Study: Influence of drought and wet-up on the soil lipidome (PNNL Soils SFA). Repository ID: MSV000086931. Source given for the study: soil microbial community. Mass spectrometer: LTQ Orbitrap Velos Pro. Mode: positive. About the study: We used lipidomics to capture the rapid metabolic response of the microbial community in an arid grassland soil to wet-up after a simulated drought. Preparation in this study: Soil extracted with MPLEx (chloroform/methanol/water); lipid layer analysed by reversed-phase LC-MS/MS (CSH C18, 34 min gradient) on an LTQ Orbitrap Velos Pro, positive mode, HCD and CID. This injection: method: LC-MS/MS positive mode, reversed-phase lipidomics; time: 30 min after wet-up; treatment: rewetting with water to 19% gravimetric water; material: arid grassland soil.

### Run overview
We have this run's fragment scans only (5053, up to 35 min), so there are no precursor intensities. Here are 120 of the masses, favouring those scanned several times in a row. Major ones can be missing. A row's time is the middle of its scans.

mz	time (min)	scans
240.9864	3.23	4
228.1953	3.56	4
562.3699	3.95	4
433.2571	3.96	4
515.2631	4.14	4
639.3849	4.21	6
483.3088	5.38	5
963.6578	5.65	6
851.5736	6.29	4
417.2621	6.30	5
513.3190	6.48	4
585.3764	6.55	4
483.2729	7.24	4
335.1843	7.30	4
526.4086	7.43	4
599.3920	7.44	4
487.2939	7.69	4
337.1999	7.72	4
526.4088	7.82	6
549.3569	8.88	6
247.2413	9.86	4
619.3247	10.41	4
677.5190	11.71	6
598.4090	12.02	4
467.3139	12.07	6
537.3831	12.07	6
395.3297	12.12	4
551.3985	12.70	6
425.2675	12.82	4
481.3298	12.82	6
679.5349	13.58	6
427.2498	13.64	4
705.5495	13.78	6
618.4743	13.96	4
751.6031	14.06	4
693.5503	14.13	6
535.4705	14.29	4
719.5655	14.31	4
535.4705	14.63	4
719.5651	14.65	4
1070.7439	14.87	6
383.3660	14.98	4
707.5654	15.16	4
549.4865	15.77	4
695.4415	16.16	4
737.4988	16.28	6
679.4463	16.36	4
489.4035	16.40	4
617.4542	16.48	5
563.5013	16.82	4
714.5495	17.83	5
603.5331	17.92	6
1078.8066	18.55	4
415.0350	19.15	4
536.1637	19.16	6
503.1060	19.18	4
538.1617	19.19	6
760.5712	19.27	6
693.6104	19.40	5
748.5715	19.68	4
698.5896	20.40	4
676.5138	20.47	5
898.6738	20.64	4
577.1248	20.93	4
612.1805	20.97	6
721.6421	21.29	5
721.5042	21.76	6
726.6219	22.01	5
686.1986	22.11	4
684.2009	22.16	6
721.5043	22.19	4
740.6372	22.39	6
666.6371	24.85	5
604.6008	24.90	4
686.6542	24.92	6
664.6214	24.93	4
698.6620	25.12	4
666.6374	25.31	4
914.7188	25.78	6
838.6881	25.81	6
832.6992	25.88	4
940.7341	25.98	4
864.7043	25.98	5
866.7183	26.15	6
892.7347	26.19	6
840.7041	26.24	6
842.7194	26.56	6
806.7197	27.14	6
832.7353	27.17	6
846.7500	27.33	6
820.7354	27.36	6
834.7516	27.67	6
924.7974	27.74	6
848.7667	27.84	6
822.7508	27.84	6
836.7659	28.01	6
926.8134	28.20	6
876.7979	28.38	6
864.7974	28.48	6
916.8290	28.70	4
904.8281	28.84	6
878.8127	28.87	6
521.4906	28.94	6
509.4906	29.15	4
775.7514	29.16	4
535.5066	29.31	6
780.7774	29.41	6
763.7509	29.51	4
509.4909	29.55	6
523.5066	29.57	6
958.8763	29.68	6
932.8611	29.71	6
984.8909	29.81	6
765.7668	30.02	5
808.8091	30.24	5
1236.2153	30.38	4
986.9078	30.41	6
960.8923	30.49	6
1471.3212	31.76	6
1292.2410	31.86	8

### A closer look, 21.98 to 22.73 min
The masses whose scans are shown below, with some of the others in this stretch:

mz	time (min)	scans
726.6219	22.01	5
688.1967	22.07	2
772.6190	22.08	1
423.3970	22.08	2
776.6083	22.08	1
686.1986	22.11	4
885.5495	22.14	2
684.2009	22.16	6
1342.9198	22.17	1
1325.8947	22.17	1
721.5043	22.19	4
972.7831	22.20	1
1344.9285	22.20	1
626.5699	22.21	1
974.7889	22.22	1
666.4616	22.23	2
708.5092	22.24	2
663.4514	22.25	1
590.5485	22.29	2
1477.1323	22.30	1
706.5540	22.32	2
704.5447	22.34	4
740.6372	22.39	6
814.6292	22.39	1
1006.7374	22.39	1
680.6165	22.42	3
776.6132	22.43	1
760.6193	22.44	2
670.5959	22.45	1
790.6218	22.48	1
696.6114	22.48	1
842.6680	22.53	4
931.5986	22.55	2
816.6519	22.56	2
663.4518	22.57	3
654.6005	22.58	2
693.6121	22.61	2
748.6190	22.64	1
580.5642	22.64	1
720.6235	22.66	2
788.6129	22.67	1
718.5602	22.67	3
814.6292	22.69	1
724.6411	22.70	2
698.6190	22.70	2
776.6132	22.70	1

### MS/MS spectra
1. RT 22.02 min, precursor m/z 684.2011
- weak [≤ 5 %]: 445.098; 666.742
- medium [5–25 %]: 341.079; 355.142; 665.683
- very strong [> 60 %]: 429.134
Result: Likely siloxane background ion. A better scan would help confirm this. (p = 0.93)

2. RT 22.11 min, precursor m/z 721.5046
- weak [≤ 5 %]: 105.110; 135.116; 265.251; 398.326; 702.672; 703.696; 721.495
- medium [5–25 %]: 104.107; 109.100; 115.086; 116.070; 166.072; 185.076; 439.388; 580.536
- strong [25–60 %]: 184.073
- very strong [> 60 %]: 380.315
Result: Low-mass fragments fit 166.072 C6H8N5O+, 116.070 C5H10NO2+, 115.086 C5H11N2O+, 109.100 C8H13+, 104.107 C5H14NO+.

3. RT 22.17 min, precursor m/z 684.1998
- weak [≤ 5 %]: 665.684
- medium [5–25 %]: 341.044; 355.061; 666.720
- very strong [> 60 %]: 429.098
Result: Likely siloxane background ion. A better scan would help confirm this. (p = 0.93)

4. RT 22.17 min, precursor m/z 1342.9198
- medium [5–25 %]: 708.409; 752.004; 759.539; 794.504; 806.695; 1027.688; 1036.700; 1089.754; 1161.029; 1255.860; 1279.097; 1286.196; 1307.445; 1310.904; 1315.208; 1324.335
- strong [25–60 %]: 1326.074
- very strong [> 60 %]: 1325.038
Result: Best ion formula, uncertain: C84H130NO8P2+. This ion alone may not settle the call.

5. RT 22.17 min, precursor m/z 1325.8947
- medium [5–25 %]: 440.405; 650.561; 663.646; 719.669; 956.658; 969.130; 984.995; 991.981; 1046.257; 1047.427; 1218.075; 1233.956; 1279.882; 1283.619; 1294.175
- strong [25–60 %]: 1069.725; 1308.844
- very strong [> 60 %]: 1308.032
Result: Best ion formula, uncertain: C84H127O8P2+. This ion alone may not settle the call.

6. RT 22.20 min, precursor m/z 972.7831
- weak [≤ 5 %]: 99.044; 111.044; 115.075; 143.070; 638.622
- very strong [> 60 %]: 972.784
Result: Low-mass fragments fit 143.070 C7H11O3+, 115.075 C6H11O2+, 111.044 C6H7O2+, 99.044 C5H7O2+.

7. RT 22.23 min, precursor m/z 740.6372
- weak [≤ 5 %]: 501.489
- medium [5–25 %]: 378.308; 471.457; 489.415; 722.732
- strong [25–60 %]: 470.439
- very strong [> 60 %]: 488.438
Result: The ion is C44H86NO7+. A better scan would help confirm this.

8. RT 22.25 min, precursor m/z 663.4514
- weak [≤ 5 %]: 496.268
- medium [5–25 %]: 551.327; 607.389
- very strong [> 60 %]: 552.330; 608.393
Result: Losses from the precursor: C4H8 to 607.389. C42H64O4P+; most likely C42H63O4P as [M+H]+. No structure assigned. Some main peaks are unassigned, so the spectrum may be mixed.

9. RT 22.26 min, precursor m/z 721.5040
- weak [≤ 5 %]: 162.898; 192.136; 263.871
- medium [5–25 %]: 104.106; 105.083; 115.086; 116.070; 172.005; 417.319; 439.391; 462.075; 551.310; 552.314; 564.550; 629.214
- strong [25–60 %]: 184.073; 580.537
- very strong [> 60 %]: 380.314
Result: Low-mass fragments fit 116.070 C5H10NO2+, 115.086 C5H11N2O+, 104.106 C5H14NO+.

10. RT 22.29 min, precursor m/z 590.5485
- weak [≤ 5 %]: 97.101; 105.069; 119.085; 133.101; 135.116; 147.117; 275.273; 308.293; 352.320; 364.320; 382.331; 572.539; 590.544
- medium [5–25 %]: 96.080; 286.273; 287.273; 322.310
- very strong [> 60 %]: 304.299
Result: Fragments: 304.299 C21H38N+, 286.273 C17H36NO2+. Probably Cer 38:3;O2, C38H71NO3, as [M+H]+. (p = 0.73)

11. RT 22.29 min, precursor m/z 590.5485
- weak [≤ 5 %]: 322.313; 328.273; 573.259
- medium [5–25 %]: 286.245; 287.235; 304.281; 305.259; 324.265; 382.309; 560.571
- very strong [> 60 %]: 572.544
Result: The ion is C38H72NO3+. A better scan would help confirm this.

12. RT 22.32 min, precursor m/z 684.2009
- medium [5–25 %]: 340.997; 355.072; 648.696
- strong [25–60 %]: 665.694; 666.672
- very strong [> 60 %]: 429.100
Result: Likely siloxane background ion. A better scan would help confirm this. (p = 0.93)

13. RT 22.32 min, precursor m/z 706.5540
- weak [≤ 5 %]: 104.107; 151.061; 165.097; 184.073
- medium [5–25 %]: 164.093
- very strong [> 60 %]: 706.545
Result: Low-mass fragments fit 164.093 C7H10N5+, 104.107 C5H14NO+.

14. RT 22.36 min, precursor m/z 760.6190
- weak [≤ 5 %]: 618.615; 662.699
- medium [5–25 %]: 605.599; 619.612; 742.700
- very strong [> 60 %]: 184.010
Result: Best ion formula, uncertain: C43H87NO7P+. A better scan would help confirm this. Some main peaks are unassigned, so the spectrum may be mixed.

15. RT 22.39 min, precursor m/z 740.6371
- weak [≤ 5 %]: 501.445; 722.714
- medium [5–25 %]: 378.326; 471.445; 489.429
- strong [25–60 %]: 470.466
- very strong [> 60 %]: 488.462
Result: The ion is C44H86NO7+. A better scan would help confirm this.

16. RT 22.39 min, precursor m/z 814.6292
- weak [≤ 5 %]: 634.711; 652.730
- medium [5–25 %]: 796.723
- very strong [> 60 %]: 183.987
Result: Best ion formula, uncertain: C46H89NO8P+. A better scan would help confirm this.

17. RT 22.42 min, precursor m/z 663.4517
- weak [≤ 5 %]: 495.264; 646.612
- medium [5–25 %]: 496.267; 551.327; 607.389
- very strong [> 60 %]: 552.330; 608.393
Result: Losses from the precursor: C4H8 to 607.389. C42H64O4P+; most likely C42H63O4P as [M+H]+. No structure assigned. Some main peaks are unassigned, so the spectrum may be mixed.

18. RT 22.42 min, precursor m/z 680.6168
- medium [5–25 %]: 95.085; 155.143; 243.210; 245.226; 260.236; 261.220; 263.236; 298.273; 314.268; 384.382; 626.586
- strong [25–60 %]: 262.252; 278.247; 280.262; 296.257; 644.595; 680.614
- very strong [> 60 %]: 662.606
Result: Losses from the precursor: H2O to 662.606, 2 H2O to 644.595. C42H82NO5+; most likely C42H81NO5 as [M+H]+. No structure assigned. (p = 0.89)

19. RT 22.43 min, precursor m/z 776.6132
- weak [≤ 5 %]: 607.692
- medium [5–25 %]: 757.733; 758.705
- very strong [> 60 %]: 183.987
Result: Best ion formula, uncertain: C43H87NO8P+. A better scan would help confirm this.

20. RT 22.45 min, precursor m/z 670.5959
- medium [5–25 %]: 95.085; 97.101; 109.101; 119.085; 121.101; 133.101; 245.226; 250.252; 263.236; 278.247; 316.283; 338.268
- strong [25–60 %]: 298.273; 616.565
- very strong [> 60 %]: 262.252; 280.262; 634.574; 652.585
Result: Losses from the precursor: H2O to 652.585, 2 H2O to 634.574, 3 H2O to 616.565. Tentatively the lipid Cer 40:1;O5 (C40H79NO6, [M+H]+). (p = 0.86)

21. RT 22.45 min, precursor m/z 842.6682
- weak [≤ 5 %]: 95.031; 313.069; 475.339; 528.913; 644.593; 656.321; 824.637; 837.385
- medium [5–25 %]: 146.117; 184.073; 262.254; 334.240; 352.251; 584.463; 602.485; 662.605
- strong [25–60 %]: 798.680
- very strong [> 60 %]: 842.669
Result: Losses from the precursor: CO2 to 798.680, C6H12O6 to 662.605. Low-mass fragments fit 146.117 C7H16NO2+.

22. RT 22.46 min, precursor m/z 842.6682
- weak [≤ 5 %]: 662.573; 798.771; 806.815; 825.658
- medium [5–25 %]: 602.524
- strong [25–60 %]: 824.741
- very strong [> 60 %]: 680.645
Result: Best ion formula, uncertain: C48H92NO10+. A better scan would help confirm this. (p = 0.79)

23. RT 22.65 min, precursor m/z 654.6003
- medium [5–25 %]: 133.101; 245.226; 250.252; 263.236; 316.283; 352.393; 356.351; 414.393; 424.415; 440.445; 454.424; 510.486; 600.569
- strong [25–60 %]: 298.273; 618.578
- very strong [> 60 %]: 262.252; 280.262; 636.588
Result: The ion is C40H80NO5+. (p = 1.00) Class: Sphingolipids.

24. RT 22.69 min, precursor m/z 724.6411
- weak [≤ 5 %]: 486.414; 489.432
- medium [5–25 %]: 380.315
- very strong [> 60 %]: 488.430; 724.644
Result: The ion is best explained as C44H86NO6+.

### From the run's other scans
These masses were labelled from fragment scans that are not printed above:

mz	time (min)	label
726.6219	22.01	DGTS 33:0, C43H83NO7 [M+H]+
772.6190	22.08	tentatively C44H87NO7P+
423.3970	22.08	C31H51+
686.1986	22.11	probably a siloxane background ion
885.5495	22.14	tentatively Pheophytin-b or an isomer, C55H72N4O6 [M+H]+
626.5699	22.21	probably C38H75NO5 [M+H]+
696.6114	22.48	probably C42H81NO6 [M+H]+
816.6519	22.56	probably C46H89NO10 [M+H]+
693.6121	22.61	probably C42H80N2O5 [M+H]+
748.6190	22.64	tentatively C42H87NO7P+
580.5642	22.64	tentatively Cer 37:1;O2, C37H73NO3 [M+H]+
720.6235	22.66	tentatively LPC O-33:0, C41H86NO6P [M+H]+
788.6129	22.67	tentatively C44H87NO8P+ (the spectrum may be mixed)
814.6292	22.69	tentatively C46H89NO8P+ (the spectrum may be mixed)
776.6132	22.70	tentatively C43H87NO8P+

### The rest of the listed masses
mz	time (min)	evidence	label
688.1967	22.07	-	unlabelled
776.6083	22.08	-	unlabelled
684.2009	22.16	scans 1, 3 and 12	probably a siloxane background ion
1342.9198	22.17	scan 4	tentatively C84H130NO8P2+
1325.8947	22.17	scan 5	tentatively C84H127O8P2+
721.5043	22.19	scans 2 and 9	unlabelled
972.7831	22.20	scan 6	unlabelled
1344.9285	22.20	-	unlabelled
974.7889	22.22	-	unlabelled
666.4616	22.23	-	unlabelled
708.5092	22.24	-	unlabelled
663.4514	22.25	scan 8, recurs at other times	probably C42H63O4P [M+H]+ (the spectrum may be mixed) (perhaps background, or a peak's tail)
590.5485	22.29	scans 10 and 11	likely Cer 38:3;O2, C38H71NO3 [M+H]+
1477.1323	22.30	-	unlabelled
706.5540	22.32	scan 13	unlabelled
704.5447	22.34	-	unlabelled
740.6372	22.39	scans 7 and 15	probably C44H86NO7+
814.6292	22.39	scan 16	tentatively C46H89NO8P+
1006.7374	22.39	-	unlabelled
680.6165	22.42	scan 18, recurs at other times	probably C42H81NO5 [M+H]+ (perhaps background, or a peak's tail)
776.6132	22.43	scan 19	tentatively C43H87NO8P+
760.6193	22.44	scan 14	tentatively C43H87NO7P+ (the spectrum may be mixed)
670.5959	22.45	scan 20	tentatively Cer 40:1;O5, C40H79NO6 [M+H]+
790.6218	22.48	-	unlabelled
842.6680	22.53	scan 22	tentatively C48H92NO10+
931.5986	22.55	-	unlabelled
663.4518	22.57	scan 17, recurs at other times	probably C42H63O4P [M+H]+ (the spectrum may be mixed) (perhaps background, or a peak's tail)
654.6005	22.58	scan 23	C40H80NO5+
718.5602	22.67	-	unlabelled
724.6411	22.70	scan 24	C44H86NO6+
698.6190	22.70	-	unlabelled